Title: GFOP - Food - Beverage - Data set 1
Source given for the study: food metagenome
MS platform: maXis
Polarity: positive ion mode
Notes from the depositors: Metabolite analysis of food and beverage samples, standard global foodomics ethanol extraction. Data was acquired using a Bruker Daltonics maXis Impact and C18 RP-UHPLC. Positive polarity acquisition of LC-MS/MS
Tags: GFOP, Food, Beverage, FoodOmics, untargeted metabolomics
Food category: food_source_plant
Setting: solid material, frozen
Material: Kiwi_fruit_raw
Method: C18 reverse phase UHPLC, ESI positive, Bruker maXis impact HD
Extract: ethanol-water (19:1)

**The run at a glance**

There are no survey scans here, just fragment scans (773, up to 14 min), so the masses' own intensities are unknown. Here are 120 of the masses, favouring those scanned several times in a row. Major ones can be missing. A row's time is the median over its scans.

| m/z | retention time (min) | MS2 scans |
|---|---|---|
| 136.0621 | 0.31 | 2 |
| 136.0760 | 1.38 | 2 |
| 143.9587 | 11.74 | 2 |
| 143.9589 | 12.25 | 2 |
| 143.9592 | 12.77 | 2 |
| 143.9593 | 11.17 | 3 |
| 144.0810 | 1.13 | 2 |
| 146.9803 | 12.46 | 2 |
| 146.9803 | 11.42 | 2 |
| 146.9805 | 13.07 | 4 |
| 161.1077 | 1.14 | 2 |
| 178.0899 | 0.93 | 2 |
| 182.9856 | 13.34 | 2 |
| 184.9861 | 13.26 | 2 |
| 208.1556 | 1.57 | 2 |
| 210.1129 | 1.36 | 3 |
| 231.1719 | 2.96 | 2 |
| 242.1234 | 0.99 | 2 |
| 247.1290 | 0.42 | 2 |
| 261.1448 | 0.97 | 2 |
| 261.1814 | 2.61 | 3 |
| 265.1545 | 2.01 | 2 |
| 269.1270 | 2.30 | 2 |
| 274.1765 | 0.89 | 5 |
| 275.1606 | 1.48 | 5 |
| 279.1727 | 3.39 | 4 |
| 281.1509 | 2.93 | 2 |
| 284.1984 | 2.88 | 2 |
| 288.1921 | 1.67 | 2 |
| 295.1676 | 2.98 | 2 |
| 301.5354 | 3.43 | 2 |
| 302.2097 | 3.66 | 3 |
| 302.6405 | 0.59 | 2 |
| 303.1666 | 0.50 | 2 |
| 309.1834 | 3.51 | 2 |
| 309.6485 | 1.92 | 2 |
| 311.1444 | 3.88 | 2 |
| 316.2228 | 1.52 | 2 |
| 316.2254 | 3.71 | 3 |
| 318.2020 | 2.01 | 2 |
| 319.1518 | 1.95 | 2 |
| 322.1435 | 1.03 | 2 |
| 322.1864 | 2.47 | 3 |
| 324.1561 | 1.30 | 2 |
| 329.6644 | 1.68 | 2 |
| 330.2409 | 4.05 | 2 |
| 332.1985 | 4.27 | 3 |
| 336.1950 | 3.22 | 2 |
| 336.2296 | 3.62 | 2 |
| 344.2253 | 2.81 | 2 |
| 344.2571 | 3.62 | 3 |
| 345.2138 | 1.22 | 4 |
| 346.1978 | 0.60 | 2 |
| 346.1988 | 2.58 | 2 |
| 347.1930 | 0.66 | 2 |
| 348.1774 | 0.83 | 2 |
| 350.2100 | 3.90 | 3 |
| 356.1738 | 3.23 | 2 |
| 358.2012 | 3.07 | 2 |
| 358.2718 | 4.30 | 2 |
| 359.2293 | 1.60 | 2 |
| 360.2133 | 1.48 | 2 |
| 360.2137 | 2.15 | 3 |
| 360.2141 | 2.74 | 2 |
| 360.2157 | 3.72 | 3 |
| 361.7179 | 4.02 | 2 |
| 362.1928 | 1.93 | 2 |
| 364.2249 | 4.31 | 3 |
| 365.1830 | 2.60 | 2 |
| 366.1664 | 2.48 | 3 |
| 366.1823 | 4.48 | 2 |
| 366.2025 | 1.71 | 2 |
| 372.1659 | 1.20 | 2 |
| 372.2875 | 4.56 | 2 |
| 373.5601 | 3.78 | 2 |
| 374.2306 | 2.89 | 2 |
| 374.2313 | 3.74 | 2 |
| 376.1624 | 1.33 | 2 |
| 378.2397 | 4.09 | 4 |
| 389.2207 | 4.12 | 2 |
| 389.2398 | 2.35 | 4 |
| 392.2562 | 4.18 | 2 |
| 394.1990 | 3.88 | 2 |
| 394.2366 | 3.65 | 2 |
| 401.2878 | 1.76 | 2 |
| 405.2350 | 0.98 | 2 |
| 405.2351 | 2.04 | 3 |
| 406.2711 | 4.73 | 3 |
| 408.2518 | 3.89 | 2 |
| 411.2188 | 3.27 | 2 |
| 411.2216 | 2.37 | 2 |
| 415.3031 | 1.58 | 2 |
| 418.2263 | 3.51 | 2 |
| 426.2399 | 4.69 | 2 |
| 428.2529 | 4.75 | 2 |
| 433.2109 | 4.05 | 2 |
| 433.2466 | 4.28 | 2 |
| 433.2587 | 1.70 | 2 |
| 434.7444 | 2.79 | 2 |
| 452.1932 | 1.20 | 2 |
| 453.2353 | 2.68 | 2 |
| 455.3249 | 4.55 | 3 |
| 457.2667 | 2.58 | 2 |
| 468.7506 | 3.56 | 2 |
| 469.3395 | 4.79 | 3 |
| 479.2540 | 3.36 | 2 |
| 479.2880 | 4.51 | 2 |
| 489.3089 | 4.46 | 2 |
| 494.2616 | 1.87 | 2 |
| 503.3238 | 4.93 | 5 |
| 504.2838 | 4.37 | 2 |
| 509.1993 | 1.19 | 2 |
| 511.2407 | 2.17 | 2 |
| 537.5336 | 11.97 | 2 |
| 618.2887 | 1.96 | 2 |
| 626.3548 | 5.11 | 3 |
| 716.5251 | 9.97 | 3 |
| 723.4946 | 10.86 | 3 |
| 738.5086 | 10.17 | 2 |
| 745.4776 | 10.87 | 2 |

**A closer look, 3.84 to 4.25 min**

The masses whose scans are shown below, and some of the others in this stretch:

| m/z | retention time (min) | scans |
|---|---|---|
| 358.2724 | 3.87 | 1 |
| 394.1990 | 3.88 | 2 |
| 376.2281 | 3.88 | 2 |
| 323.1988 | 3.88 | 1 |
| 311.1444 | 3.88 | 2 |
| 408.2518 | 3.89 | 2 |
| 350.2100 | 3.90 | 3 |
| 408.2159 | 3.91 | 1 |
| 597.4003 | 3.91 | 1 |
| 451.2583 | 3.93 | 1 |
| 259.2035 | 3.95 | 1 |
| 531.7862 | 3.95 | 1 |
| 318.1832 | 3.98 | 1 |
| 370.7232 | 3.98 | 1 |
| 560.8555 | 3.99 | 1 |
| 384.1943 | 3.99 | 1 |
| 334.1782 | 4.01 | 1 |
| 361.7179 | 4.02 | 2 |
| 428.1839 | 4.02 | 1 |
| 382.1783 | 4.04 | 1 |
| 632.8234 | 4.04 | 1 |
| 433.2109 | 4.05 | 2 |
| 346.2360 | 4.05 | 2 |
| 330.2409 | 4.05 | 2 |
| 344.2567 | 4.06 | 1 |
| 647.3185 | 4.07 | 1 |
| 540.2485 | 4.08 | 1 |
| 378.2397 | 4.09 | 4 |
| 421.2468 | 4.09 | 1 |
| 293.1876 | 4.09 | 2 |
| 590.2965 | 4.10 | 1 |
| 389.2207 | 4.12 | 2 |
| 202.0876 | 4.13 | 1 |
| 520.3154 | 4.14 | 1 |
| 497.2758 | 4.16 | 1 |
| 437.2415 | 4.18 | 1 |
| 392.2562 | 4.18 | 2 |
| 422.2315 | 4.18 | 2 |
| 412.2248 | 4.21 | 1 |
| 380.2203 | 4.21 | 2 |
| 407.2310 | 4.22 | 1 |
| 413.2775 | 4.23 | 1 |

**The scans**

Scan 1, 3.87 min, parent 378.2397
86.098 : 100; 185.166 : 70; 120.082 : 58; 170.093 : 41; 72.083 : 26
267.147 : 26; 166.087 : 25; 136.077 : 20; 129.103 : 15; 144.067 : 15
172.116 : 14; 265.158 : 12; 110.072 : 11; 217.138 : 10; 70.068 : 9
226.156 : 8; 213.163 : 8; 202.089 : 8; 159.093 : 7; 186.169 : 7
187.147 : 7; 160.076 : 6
Ion formula C20H32N3O4+; adduct and structure open.
Fragment ions: 110.072 C5H8N3+ | 144.067 C6H10NO3+ | 160.076 C10H10NO+ | 166.087 C9H12NO2+ | 170.093 C7H12N3O2+ | 185.166 C10H21N2O+ | 226.156 C11H20N3O2+ | 265.158 C17H19N3+• | 267.147 C14H21NO4+•

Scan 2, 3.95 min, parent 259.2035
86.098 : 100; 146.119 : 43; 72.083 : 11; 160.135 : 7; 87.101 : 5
Small ions: 160.135 C8H18NO2+, 146.119 C7H16NO2+. No formula scored well. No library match.

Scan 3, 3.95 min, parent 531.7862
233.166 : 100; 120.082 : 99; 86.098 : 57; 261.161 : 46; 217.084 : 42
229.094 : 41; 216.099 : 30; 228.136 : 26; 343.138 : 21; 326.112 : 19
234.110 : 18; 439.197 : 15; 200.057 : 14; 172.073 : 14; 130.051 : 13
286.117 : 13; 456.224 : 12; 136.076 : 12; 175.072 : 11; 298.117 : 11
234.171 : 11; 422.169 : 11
No formula scored well. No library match.

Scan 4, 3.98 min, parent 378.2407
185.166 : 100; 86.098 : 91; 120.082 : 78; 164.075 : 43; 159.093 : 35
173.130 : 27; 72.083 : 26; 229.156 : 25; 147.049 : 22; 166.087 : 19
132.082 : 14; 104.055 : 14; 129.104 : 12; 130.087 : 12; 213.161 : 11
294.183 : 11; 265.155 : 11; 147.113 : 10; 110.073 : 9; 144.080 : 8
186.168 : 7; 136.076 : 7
[M+H]+ of C20H31N3O4; a weak lead is Val-Phe-Ile, CCC(C)C(NC(=O)C(Cc1ccccc1)NC(=O)C(N)C(C)C)C(=O)O or something close to it.

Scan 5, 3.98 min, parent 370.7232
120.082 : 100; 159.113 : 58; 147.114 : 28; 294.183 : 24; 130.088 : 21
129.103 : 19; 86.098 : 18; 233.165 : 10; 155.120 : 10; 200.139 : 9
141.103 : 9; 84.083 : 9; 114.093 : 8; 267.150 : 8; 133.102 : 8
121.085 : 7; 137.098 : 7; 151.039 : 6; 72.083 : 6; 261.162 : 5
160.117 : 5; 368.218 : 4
Small ions: 141.103 C7H13N2O+, 133.102 C10H13+, 130.088 C6H12NO2+. No formula scored well. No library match.

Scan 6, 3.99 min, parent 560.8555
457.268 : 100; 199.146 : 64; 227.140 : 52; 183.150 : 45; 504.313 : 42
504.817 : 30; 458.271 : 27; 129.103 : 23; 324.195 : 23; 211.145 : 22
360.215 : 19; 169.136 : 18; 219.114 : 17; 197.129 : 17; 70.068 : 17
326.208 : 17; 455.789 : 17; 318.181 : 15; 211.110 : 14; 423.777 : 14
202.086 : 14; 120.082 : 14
No formula scored well. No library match.

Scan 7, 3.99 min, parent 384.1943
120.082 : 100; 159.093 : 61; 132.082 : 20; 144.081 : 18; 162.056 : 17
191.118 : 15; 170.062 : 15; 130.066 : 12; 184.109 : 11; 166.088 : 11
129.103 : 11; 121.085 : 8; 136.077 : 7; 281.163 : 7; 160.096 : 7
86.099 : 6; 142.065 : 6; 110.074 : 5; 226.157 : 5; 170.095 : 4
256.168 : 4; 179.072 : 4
Small ions: 166.088 C9H12NO2+, 144.081 C10H10N+, 142.065 C10H8N+, 130.066 C9H8N+. No formula scored well. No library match.

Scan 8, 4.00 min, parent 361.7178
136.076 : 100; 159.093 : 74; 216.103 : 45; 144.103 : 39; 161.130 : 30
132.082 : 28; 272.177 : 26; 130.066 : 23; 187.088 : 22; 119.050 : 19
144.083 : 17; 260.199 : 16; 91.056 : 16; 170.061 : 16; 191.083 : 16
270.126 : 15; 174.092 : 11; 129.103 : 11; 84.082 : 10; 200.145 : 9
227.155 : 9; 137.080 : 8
Small ions: 144.103 C7H14NO2+, 132.082 C9H10N+, 130.066 C9H8N+. Possible markers: 130.066 (indole methylene). No formula scored well. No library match.

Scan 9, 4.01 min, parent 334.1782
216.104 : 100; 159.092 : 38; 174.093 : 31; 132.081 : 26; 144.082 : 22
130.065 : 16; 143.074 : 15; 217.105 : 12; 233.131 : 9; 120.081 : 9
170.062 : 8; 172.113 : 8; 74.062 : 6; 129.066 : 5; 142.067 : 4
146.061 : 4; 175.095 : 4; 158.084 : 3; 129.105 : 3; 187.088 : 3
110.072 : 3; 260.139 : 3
Best ion formula, uncertain: C17H24N3O4+. This spectrum alone may not be enough to confirm it.
Fragment ions: 129.066 C5H9N2O2+ | 130.065 C9H8N+ | 132.081 C9H10N+ | 143.074 C10H9N+• | 144.082 C10H10N+ | 146.061 C9H8NO+ | 159.092 C10H11N2+ | 170.062 C11H8NO+ | 172.113 C12H14N+ | 174.093 C11H12NO+ | 216.104 C13H14NO2+ | 233.131 C13H17N2O2+
Candidates for C17H23N3O4 [M+H]+, with the chance of each: 21% Pro-Phe-Ala, CC(NC(=O)C(Cc1ccccc1)NC(=O)C1CCCN1)C(=O)O | 79% other

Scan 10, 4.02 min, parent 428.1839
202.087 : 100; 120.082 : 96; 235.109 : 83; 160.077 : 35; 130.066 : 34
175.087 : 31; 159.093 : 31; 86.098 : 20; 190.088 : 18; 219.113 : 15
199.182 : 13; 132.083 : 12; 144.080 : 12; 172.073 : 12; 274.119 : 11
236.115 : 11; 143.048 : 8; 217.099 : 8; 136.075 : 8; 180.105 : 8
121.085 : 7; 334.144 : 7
Ion C22H26N3O6+, likely [M+H]+ of C22H25N3O6; structure open.
Fragment ions: 130.066 C9H8N+ | 144.080 C10H10N+ | 159.093 C10H11N2+ | 160.077 C10H10NO+ | 175.087 C10H11N2O+ | 190.088 C11H12NO2+ | 202.087 C12H12NO2+ | 217.099 C12H13N2O2+ | 219.113 C12H15N2O2+ | 235.109 C12H15N2O3+ | 274.119 C14H16N3O3+ | 334.144 C21H20NO3+ loss of CH6N2O3
Candidates for C22H25N3O6 [M+H]+, with the chance of each: 38% Asp-Phe-Phe, NC(CC(=O)O)C(=O)NC(Cc1ccccc1)C(=O)NC(Cc1ccccc1)C(=O)O | 18% NC(CC(=O)NC(Cc1ccccc1)C(=O)NC(Cc1ccccc1)C(=O)O)C(=O)O | 4% Phe-Asp-Phe, NC(Cc1ccccc1)C(=O)NC(CC(=O)O)C(=O)NC(Cc1ccccc1)C(=O)O | 40% other

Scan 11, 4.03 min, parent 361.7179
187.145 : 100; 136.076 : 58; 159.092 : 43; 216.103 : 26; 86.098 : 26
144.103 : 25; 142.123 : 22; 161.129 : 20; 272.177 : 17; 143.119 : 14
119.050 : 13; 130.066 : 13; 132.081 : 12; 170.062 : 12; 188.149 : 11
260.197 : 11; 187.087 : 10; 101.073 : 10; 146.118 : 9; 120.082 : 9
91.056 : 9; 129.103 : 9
Small ions: 159.092 C10H11N2+, 144.103 C7H14NO2+, 143.119 C7H15N2O+, 132.081 C9H10N+, 130.066 C9H8N+. Possible markers: 159.092 (tryptophan immonium). No formula scored well. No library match.

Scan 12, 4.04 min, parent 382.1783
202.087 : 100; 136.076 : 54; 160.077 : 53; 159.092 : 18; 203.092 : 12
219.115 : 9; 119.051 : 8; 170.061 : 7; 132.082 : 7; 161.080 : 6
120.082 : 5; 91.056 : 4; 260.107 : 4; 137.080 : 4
Ion C21H24N3O4+, likely [M+H]+ of C21H23N3O4; structure open.
Fragment ions: 132.082 C9H10N+ | 159.092 C10H11N2+ | 160.077 C10H10NO+ | 170.061 C11H8NO+ | 202.087 C12H12NO2+ | 219.115 C12H15N2O2+ | 260.107 C18H14NO+
Candidates for C21H23N3O4 [M+H]+, with the chance of each: 20% COC(=O)C(Cc1c[nH]c2ccccc12)NC(=O)C(N)Cc1ccc(O)cc1 (in silico) | 80% other

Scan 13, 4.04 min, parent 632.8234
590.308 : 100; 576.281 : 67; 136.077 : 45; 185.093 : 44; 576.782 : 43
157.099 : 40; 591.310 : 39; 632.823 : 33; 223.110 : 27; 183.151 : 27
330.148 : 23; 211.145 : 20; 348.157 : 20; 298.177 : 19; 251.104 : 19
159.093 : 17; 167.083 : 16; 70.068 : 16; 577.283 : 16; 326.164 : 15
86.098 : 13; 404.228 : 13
No formula scored well. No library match.

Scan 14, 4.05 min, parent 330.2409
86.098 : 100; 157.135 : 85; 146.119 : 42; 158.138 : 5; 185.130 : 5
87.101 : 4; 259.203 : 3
Ion C16H32N3O4+, likely [M+H]+ of C16H31N3O4; structure open.
Fragment ions: 146.119 C7H16NO2+ | 157.135 C8H17N2O+ | 185.130 C9H17N2O2+

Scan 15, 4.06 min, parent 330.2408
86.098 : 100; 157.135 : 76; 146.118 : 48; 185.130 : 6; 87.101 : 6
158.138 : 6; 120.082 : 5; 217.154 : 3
Ion C16H32N3O4+, likely [M+H]+ of C16H31N3O4; structure open.
Fragment ions: 146.118 C7H16NO2+ | 157.135 C8H17N2O+ | 185.130 C9H17N2O2+

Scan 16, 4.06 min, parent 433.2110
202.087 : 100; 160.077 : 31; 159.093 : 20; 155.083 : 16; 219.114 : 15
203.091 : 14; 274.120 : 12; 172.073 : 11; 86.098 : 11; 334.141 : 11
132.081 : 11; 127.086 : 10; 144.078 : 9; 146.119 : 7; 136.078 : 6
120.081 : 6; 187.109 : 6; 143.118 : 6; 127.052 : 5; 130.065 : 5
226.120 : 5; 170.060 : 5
Ion C21H29N4O6+, likely [M+H]+ of C21H28N4O6; structure open.
Fragment ions: 86.098 C5H12N+ | 127.086 C6H11N2O+ | 130.065 C9H8N+ | 132.081 C9H10N+ | 143.118 C7H15N2O+ | 144.078 C5H10N3O2+ | 146.119 C7H16NO2+ | 155.083 C7H11N2O2+ | 159.093 C10H11N2+ | 172.073 C6H10N3O3+ | 187.109 C8H15N2O3+ | 202.087 C12H12NO2+ | 219.114 C12H15N2O2+ | 226.120 C10H16N3O3+ | 274.120 C14H16N3O3+ | 334.141 C16H20N3O5+ loss of C5H9NO
Candidates for C21H28N4O6 [M+H]+, with the chance of each: 20% COC(=O)C(Cc1c[nH]c2ccccc12)NC(=O)C(CC(=O)O)NC(=O)C(N)C(C)C (in silico) | 80% other

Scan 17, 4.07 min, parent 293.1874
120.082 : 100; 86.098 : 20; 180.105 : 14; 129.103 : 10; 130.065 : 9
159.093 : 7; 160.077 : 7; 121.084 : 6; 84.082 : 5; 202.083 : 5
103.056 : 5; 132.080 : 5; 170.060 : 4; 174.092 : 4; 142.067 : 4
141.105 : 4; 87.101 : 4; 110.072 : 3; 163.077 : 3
Ion C16H25N2O3+, likely [M+H]+ of C16H24N2O3; structure open. Likely class: Carboxylic acids and derivatives.
Fragment ions: 84.082 C5H10N+ | 130.065 C9H8N+ | 132.080 C9H10N+ | 159.093 C10H11N2+
Candidates for C16H24N2O3 [M+H]+, with the chance of each: 6% COC(=O)C(Cc1ccccc1)NC(=O)C(N)CC(C)C | 4% 2-(7-aminoheptanoylamino)-3-phenylpropanoic acid, NCCCCCCC(=O)NC(Cc1ccccc1)C(=O)O | 4% COC(=O)C(CC(C)C)NC(=O)C(N)Cc1ccccc1 | 86% other

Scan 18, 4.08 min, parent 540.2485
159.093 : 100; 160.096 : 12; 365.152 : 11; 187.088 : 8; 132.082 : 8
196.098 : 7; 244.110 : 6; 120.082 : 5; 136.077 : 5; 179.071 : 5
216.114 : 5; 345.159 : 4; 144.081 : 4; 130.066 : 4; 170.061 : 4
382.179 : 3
Small ions: 132.082 C9H10N+. No formula scored well. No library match.

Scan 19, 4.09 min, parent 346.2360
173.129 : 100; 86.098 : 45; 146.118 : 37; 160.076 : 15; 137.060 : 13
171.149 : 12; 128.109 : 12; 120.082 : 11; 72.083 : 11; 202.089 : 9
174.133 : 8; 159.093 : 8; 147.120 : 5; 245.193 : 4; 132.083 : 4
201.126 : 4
Ion C16H32N3O5+, likely [M+H]+ of C16H31N3O5; structure open.
Fragment ions: 137.060 C8H9O2+ | 146.118 C7H16NO2+ | 159.093 C10H11N2+ | 160.076 C10H10NO+ | 171.149 C9H19N2O+ | 173.129 C8H17N2O2+

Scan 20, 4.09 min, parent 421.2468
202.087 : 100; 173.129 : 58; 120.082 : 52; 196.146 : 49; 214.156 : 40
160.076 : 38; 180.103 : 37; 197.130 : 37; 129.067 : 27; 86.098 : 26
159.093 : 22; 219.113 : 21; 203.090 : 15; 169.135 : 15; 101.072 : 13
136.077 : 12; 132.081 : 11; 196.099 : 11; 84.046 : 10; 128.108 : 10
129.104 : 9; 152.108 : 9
Small ions: 169.135 C9H17N2O+, 152.108 C9H14NO+, 132.081 C9H10N+, 128.108 C7H14NO+, 101.072 C4H9N2O+, 86.098 C5H12N+, 84.046 C4H6NO+. Possible markers: 86.098 (leucine or isoleucine immonium). Tentative formulas, best first: C26H33N2O3+ 0.10. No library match.

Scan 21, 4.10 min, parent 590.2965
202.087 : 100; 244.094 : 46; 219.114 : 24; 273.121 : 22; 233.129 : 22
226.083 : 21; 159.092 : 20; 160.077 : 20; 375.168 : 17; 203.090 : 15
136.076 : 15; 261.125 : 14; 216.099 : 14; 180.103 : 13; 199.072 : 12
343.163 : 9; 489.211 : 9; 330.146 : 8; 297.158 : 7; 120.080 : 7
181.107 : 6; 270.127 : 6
Small ions: 159.092 C10H11N2+. Possible markers: 159.092 (tryptophan immonium). No formula scored well. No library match.

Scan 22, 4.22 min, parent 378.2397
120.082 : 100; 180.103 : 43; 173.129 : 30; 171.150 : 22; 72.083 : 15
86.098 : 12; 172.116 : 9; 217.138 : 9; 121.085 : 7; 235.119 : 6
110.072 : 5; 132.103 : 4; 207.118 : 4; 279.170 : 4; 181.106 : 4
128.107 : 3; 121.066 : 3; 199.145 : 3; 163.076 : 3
Ion C20H32N3O4+, likely [M+H]+ of C20H31N3O4; structure open.
Fragment ions: 110.072 C5H8N3+ | 132.103 C6H14NO2+ | 171.150 C9H19N2O+ | 173.129 C8H17N2O2+ | 180.103 C10H14NO2+ | 207.118 C16H15+ | 279.170 C15H23N2O3+ loss of C5H9NO

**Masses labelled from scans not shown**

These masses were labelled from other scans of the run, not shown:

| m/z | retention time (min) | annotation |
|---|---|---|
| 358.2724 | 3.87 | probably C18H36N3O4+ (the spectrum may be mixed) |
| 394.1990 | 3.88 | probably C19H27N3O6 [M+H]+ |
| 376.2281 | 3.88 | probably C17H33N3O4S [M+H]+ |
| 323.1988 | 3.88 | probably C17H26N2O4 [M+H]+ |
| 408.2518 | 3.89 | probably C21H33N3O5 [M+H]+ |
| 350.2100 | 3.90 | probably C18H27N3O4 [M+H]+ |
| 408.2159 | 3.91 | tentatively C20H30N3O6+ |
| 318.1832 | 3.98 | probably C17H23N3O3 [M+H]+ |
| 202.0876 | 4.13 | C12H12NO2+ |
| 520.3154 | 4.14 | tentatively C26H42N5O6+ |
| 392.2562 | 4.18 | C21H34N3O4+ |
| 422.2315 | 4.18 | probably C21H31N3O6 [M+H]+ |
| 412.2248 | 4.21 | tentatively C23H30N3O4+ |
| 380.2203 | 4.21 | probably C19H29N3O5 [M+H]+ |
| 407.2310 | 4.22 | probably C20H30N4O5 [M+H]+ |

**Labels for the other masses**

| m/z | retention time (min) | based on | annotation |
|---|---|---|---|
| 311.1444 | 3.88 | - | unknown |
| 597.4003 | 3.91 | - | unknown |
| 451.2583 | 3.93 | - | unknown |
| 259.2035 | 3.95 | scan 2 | unknown |
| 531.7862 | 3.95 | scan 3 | unknown |
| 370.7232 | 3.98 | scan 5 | unknown |
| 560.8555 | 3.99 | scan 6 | unknown |
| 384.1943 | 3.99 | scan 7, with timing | probably [M+K]+ of the molecule that gives 346.2360 (C16H31N3O5) |
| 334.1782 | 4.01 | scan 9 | tentatively C17H24N3O4+ |
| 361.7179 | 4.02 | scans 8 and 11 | unknown |
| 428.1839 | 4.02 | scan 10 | probably C22H25N3O6 [M+H]+ |
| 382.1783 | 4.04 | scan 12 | probably C21H23N3O4 [M+H]+ |
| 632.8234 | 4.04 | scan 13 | unknown |
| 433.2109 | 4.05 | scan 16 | probably C21H28N4O6 [M+H]+ |
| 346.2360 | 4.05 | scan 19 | probably C16H31N3O5 [M+H]+ |
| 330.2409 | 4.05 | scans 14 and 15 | probably C16H31N3O4 [M+H]+ |
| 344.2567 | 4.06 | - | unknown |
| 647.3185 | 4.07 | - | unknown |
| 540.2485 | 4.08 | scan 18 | unknown |
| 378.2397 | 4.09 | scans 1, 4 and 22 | tentatively Val-Phe-Ile or an isomer, C20H31N3O4 [M+H]+ |
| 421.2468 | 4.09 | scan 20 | unknown |
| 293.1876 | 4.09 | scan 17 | probably C16H24N2O3 [M+H]+ |
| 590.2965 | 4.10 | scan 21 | unknown |
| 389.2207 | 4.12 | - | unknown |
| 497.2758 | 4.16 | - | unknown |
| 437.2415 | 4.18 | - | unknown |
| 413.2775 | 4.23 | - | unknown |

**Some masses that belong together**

- At 4.05 min, 2 masses probably come from one molecule, C16H31N3O5: 346.2360 [M+H]+ and 384.1943 [M+K]+.